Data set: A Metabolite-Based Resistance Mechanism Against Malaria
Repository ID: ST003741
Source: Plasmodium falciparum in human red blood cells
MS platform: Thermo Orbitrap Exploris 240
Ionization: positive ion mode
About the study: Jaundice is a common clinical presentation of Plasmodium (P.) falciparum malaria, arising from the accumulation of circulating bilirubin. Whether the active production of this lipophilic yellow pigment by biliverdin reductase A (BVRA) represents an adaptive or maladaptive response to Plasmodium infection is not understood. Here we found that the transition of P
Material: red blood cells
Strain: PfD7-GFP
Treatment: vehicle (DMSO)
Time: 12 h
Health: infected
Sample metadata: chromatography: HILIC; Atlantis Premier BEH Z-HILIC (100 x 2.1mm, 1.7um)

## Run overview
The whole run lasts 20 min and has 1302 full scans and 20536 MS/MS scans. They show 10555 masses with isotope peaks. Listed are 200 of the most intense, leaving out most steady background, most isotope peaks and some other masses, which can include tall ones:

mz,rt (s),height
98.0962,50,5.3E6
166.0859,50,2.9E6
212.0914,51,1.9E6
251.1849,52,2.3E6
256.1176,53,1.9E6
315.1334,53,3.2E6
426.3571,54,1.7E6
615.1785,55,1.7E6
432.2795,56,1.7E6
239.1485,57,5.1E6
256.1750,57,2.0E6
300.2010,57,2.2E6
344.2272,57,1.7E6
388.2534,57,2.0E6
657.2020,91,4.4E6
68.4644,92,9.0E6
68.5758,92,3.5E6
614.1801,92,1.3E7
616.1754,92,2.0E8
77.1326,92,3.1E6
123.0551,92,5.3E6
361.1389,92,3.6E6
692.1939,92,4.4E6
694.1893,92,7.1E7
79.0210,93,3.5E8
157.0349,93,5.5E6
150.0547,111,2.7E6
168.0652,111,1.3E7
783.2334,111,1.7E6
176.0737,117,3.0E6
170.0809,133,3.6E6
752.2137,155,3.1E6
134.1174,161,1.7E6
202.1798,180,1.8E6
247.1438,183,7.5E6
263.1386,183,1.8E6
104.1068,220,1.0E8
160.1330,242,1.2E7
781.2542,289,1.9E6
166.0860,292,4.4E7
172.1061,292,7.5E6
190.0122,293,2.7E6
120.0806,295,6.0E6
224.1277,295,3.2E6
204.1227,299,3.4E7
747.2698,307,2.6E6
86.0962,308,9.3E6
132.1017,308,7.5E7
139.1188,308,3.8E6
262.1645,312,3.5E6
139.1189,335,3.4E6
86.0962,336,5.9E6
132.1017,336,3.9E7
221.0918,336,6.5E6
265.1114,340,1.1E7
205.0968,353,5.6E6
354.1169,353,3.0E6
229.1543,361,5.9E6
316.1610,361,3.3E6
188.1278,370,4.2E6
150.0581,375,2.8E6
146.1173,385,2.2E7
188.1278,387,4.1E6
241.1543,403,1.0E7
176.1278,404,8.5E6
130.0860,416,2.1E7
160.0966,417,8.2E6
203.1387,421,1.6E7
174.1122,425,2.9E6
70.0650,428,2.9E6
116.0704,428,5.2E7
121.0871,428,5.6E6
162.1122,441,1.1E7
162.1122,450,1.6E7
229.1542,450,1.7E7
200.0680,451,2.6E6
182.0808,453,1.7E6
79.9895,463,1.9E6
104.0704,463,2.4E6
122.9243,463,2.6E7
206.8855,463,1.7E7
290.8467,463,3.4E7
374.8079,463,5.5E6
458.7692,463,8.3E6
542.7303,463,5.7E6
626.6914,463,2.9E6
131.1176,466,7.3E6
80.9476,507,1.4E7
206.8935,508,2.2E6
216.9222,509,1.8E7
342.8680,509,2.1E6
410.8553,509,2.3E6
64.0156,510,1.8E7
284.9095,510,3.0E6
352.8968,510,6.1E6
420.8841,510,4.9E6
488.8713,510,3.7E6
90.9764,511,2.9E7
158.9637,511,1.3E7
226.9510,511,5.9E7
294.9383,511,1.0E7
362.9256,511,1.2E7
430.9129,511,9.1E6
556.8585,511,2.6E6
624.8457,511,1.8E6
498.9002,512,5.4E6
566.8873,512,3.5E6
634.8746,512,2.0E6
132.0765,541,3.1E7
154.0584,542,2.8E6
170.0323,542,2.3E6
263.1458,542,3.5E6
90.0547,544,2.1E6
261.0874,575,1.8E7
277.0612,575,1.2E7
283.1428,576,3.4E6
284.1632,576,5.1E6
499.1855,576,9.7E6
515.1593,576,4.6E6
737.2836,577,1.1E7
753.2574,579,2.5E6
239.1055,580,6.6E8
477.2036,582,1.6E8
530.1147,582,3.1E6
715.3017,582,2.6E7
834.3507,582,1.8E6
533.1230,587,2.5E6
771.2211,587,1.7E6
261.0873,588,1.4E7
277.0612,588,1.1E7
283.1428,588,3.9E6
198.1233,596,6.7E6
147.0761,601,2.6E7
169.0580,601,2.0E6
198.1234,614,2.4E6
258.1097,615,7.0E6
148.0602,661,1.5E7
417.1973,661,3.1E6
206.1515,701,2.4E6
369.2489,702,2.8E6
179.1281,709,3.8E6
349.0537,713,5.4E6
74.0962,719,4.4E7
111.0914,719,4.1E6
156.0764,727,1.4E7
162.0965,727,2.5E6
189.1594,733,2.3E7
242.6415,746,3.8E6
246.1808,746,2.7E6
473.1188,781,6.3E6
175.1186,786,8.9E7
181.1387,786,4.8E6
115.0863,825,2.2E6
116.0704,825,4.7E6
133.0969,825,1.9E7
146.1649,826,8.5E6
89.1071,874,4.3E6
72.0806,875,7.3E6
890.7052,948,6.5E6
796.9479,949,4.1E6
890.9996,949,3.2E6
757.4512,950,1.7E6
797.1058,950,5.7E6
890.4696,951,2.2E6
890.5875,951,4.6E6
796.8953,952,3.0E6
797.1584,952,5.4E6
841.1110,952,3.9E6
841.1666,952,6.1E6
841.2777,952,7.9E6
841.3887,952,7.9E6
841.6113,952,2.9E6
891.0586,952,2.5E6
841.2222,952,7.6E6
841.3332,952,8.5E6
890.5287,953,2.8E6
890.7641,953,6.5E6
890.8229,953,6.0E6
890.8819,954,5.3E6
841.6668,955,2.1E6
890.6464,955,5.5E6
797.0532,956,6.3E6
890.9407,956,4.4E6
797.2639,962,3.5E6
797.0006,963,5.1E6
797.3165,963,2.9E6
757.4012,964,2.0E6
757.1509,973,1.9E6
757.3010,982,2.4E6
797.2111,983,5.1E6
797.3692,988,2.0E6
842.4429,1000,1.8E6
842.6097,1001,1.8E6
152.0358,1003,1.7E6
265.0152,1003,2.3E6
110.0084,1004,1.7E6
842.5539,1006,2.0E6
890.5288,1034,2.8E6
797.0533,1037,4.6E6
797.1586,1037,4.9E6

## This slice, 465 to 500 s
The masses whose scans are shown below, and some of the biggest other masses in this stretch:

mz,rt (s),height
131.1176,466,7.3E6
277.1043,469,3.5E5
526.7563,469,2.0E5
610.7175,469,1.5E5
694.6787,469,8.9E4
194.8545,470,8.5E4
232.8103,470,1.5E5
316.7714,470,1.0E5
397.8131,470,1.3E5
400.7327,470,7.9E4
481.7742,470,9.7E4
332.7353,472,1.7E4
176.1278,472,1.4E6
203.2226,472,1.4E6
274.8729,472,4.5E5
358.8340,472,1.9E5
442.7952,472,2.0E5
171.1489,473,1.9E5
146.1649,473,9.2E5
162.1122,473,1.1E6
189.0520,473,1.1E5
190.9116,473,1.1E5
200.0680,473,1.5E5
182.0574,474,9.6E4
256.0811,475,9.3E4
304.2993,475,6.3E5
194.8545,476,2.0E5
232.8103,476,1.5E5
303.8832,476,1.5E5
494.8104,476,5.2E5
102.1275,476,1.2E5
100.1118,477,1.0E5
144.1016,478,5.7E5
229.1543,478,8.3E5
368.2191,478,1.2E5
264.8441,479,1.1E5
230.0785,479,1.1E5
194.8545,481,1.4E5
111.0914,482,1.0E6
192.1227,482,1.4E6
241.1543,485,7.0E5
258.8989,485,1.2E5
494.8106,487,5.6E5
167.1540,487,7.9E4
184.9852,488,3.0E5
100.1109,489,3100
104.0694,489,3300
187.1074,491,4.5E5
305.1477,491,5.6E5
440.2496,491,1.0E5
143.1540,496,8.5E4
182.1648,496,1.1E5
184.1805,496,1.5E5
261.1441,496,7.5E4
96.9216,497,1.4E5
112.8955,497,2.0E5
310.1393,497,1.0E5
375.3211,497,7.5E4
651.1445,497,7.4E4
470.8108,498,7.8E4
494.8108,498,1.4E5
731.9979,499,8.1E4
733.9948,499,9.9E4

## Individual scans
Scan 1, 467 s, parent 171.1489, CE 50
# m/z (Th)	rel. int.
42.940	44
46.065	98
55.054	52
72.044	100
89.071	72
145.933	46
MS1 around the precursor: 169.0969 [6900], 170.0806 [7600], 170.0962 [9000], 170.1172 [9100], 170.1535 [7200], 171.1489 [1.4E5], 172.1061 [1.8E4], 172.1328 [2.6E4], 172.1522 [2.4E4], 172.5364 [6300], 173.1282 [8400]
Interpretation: Ion C9H19N2O+, likely [M+H]+ of C9H18N2O; structure open. Class: Organic carbonic acids and derivatives.
Structure candidates for C9H18N2O [M+H]+, most likely first:
- 3-Cyclohexyl-1,1-dimethylurea, CN(C)C(=O)NC1CCCCC1 (30%)
- none of these (70%)

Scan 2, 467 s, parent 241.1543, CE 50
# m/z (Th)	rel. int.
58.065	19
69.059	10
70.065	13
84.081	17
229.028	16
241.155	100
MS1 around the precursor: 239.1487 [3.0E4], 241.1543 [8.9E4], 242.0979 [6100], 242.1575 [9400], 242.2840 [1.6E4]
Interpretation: Composition C12H21N2O3+; not identified further.

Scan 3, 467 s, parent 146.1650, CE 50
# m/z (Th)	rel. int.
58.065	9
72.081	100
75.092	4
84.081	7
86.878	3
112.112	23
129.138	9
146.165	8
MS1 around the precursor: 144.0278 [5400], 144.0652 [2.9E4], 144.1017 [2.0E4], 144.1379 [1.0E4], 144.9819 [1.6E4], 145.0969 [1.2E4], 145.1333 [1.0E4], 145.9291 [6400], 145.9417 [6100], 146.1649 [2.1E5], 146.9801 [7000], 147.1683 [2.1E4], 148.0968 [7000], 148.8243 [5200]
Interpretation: [M+H]+, C7H19N3, NCCCCNCCCN, spermidine [level 2]. Compound class: Organic nitrogen compounds > Organonitrogen compounds.

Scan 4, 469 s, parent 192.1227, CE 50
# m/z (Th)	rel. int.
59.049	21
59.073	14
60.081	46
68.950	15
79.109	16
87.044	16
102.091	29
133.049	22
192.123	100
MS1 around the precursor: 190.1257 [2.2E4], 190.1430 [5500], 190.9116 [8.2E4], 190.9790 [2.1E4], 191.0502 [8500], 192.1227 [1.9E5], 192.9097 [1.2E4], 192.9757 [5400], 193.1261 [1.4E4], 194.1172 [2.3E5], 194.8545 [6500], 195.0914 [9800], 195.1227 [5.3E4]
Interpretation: Assigned product ions: 133.049 C5H9O4+, 102.091 C5H12NO+, 60.081 C3H10N+, 59.049 C3H7O+. Composition C8H18NO4+; not identified further.

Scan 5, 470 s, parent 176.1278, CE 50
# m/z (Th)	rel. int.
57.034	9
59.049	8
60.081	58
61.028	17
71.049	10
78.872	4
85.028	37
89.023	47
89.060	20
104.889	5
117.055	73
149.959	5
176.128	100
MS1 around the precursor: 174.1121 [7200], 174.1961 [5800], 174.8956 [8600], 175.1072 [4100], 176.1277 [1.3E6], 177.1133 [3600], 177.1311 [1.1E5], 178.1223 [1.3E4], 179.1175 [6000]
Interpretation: Peaks explained: 117.055 C5H9O3+, 89.060 C4H9O2+, 89.023 C3H5O3+, 85.028 C4H5O2+, 61.028 C2H5O2+, 60.081 C3H10N+. Composition C8H18NO3+; not identified further.

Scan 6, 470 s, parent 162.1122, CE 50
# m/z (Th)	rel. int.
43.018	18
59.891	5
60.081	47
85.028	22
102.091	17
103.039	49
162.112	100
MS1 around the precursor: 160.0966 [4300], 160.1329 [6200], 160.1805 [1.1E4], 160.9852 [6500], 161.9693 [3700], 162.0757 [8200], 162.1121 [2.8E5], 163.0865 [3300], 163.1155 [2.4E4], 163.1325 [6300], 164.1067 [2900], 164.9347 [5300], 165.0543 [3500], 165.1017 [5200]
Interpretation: Composition C7H16NO3+; not identified further. Class: Organonitrogen compounds.

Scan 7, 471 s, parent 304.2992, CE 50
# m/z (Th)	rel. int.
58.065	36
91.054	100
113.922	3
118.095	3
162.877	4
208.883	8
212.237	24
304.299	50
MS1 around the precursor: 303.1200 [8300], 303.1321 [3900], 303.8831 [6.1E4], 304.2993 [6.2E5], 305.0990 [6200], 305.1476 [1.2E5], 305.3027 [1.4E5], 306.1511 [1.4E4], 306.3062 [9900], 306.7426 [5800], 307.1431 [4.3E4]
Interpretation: Fragment formulas: 91.054 C7H7+, 58.065 C3H8N+. Composition C21H38N+; not identified further. Class: Benzene and substituted derivatives.

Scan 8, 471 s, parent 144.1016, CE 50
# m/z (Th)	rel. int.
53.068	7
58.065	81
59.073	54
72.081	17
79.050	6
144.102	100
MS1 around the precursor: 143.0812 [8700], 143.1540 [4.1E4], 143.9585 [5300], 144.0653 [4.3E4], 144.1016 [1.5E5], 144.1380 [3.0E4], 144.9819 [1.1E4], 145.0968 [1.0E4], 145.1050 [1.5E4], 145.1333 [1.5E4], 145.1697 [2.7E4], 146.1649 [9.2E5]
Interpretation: Composition C7H14NO2+; not identified further.
Structure candidates for C7H14NO2 [M]+, most likely first:
- trimethyl-(2-oxooxolan-3-yl)azanium, C[N+](C)(C)C1CCOC1=O (15%)
- 4-(trimethylammonio)but-2-enoate, C[N+](C)(C)CC=CC(=O)O (7%)
- none of these (78%)

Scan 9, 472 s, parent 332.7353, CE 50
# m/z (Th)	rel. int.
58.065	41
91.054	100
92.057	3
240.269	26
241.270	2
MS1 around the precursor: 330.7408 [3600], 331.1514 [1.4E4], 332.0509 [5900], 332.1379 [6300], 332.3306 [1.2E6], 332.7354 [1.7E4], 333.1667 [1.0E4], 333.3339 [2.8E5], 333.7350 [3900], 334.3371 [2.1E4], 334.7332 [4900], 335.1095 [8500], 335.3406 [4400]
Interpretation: Fragments with one fitting formula: 91.054 C7H7+, 58.065 C3H8N+. Often a marker: 91.054 (benzyl or tropylium); isomers are possible. The spectrum may be mixed.

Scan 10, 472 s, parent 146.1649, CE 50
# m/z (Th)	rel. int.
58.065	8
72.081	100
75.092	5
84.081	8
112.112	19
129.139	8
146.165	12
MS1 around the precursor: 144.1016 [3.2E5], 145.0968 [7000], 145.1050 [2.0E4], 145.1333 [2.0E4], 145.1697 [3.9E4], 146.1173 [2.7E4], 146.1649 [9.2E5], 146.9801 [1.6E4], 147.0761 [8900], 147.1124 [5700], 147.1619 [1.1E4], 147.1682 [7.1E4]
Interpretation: Losses: H3N (ammonia) to 129.139. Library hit: spermidine; C7H19N3; [M+H]+; NCCCCNCCCN. Belongs to Organic nitrogen compounds / Organonitrogen compounds.

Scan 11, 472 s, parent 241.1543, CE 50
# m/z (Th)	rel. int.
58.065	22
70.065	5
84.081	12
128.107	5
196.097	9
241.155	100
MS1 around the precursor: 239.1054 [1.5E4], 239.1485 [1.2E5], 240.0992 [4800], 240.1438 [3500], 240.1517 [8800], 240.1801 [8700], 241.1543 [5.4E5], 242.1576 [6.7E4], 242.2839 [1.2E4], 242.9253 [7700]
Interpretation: Composition C12H21N2O3+; not identified further. Class: Carboxylic acids and derivatives.

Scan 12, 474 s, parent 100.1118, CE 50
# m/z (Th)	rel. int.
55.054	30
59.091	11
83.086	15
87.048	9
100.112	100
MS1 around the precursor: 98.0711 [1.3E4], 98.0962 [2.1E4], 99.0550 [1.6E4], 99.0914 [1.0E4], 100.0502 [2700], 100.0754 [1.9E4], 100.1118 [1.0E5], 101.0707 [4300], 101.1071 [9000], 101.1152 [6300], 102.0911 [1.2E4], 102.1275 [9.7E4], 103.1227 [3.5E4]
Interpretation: Composition C6H14N+; not identified further.

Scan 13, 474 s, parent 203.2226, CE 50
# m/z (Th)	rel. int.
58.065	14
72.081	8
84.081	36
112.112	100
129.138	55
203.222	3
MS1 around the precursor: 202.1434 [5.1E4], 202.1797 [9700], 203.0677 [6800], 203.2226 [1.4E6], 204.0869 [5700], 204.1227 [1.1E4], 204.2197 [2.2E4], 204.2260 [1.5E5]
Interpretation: Assigned product ions: 129.138 C7H17N2+, 84.081 C5H10N+, 72.081 C4H10N+, 58.065 C3H8N+. C10H26N4, seen as [M+H]+. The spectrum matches Spermine, NCCCNCCCCNCCCN (MSI level 2). Belongs to Organonitrogen compounds.

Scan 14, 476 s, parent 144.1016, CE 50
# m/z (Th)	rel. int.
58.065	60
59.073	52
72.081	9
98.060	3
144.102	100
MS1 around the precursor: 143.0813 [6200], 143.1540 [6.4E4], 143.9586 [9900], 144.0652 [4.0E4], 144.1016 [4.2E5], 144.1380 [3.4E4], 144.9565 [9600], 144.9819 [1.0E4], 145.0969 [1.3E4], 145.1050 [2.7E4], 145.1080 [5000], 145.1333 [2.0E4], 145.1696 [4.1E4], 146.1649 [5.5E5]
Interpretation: Fragments: 72.081 C4H10N+, 58.065 C3H8N+. Composition C7H14NO2+; not identified further.
Structure candidates for C7H14NO2 [M]+, most likely first:
- trimethyl-(2-oxooxolan-3-yl)azanium, C[N+](C)(C)C1CCOC1=O (15%)
- 4-(trimethylammonio)but-2-enoate, C[N+](C)(C)CC=CC(=O)O (7%)
- none of these (78%)

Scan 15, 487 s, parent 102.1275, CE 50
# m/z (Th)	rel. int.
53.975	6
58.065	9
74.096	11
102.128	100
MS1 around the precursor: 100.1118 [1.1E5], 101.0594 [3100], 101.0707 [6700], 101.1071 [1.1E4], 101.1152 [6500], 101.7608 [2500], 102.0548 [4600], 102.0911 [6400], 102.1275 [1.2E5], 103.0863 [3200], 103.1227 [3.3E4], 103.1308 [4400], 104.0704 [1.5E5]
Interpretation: Neutral losses: C2H4 to 74.096. Ion C6H16N+, likely [M+H]+ of C6H15N; structure open. Class: Organonitrogen compounds.
Structure candidates for C6H15N [M+H]+, most likely first:
- Triethylamine, CCN(CC)CC (41%)
- hexylamine, CCCCCCN (24%)
- methanidyl(pentan-2-yl)azanium, [CH2-][NH2+]C(C)CCC (5%)
- none of these (30%)

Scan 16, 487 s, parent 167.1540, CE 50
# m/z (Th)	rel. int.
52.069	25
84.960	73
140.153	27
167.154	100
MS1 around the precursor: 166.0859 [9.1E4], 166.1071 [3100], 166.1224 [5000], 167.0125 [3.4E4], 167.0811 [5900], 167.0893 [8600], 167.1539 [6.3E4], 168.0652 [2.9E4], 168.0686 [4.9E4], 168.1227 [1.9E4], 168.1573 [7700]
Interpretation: Ion formula probably C10H19N2+. Much of the strong signal is not assigned to this ion.

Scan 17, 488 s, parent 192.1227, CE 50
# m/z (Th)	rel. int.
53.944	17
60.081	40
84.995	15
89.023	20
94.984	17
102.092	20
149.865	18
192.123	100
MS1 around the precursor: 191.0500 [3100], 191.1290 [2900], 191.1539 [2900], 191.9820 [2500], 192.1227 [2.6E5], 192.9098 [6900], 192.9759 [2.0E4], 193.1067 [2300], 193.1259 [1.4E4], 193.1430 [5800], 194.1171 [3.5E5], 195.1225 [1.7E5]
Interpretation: Neutral losses: C5H8O4 to 60.081. Ion formula probably C8H18NO4+.

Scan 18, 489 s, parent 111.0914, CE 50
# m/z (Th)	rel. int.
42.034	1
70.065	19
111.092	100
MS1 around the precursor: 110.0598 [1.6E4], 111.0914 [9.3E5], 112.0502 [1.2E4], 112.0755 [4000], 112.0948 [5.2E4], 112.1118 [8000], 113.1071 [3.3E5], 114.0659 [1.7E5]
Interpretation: Composition C6H11N2+; not identified further. This scan alone may not settle the call.

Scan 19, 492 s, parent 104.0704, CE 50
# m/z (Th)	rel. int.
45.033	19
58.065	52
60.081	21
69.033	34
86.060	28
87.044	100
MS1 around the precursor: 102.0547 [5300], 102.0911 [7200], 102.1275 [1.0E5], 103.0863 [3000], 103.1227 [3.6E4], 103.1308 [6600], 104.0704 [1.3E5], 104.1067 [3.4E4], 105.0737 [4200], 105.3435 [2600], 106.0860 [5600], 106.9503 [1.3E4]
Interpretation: Neutral losses: NH3 to 87.044, H2O to 86.060, H2O + NH3 to 69.033, CH2O2 to 58.065. Assigned ions: 87.044 C4H7O2+, 69.033 C4H5O+, 58.065 C3H8N+. [M+H]+ of C4H9NO2, probably gamma-Aminobutyric acid, NCCCC(=O)O.
Structure candidates for C4H9NO2 [M+H]+, most likely first:
- gamma-Aminobutyric acid, NCCCC(=O)O (72%)
- none of these (28%)

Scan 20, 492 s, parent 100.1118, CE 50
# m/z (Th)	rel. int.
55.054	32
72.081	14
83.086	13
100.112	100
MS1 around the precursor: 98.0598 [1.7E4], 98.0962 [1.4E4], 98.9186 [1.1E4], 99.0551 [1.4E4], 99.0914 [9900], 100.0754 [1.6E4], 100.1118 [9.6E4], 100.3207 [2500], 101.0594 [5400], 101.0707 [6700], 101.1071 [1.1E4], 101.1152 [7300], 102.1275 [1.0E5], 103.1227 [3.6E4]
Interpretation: Neutral losses: NH3 to 83.086, C2H4 to 72.081, C2H7N to 55.054. Ion C6H14N+, likely [M+H]+ of C6H13N; structure open. Class: Organonitrogen compounds.
Structure candidates for C6H13N [M+H]+, most likely first:
- Cyclohexylamine, NC1CCCCC1 (12%)
- 2,2,3,3-tetramethylaziridine, CC1(C)NC1(C)C (4%)
- none of these (84%)

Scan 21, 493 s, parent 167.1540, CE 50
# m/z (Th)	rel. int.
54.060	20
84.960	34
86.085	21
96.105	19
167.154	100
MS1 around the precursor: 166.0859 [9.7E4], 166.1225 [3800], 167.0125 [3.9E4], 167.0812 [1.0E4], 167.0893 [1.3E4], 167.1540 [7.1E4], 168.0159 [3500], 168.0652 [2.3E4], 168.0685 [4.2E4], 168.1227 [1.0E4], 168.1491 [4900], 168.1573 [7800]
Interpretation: Ion formula probably C10H19N2+.

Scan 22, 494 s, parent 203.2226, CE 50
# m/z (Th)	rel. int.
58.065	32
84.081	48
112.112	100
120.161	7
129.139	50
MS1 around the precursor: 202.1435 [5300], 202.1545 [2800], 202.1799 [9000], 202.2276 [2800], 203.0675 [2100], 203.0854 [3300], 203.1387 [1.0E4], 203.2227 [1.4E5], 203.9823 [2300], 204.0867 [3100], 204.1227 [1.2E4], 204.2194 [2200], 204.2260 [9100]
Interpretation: Fragment formulas: 129.139 C7H17N2+, 84.081 C5H10N+, 58.065 C3H8N+. [M+H]+ of C10H26N4: Spermine, NCCCNCCCCNCCCN. Class: Organonitrogen compounds.
Structure candidates for C10H26N4 [M+H]+, most likely first:
- Spermine, NCCCNCCCCNCCCN (92%)
- none of these (8%)

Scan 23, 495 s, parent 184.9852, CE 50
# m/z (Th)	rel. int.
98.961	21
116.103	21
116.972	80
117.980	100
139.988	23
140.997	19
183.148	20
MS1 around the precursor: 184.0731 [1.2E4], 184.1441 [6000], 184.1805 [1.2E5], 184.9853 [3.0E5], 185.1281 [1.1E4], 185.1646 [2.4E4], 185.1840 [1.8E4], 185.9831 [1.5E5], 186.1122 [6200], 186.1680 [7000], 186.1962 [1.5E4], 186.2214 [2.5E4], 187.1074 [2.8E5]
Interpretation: Reads as inorganic or metal-containing ion.

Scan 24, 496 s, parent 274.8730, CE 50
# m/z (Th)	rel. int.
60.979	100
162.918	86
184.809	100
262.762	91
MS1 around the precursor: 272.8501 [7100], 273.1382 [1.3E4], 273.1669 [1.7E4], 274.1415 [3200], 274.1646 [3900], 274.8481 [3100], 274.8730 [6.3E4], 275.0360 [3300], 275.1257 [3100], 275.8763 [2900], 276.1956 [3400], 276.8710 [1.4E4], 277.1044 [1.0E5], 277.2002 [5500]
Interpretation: Reads as inorganic or metal-containing ion.

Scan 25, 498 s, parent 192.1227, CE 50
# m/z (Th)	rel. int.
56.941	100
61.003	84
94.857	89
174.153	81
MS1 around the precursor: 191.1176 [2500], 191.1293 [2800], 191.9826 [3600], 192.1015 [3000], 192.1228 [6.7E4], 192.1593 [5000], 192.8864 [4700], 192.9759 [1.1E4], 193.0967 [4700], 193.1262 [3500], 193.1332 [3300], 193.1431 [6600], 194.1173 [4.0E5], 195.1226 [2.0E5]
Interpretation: Ion formula probably C8H18NO4+. Much of the strong signal is not assigned to this ion.

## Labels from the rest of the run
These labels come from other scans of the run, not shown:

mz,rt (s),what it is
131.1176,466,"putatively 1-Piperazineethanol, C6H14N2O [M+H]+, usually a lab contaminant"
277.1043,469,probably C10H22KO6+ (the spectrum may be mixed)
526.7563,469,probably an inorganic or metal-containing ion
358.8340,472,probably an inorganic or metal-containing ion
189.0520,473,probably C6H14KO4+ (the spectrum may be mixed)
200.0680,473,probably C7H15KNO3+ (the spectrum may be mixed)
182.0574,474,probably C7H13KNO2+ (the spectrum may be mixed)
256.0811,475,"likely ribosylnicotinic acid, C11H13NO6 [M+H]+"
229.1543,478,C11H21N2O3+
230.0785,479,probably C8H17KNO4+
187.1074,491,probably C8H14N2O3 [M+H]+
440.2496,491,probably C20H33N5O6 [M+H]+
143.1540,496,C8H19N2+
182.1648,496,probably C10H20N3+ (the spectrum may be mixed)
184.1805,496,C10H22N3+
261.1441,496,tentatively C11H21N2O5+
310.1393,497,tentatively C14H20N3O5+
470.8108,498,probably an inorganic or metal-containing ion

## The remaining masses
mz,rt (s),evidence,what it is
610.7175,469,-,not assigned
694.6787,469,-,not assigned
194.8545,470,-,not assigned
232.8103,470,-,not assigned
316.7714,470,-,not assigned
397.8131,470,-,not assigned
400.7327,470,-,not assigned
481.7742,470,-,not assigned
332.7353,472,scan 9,not assigned
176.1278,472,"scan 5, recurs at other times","C8H18NO3+ (perhaps background, or a peak's tail)"
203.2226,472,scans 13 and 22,"putatively Spermine, C10H26N4 [M+H]+"
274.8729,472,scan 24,probably an inorganic or metal-containing ion
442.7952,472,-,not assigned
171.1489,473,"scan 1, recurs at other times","probably C9H18N2O [M+H]+ (perhaps background, or a peak's tail)"
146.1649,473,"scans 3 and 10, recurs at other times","putatively spermidine, C7H19N3 [M+H]+ (perhaps background, or a peak's tail)"
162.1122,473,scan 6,C7H16NO3+
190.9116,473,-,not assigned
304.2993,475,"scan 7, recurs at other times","C21H38N+ (perhaps background, or a peak's tail)"
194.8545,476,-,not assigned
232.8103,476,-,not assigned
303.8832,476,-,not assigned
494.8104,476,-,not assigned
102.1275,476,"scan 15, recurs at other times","probably C6H15N [M+H]+ (perhaps background, or a peak's tail)"
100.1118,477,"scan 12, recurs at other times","C6H14N+ (perhaps background, or a peak's tail)"
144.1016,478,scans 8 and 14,C7H14NO2+
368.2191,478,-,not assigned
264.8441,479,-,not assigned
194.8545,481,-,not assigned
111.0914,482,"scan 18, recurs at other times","probably C6H11N2+ (perhaps background, or a peak's tail)"
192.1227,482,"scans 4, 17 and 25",C8H18NO4+
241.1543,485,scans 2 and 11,C12H21N2O3+
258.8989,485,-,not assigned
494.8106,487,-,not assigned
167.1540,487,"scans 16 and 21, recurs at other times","tentatively C10H19N2+ (the spectrum may be mixed) (perhaps background, or a peak's tail)"
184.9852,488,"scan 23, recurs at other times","probably an inorganic or metal-containing ion (perhaps background, or a peak's tail)"
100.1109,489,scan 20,probably C6H13N [M+H]+
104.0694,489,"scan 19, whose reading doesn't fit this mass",not assigned
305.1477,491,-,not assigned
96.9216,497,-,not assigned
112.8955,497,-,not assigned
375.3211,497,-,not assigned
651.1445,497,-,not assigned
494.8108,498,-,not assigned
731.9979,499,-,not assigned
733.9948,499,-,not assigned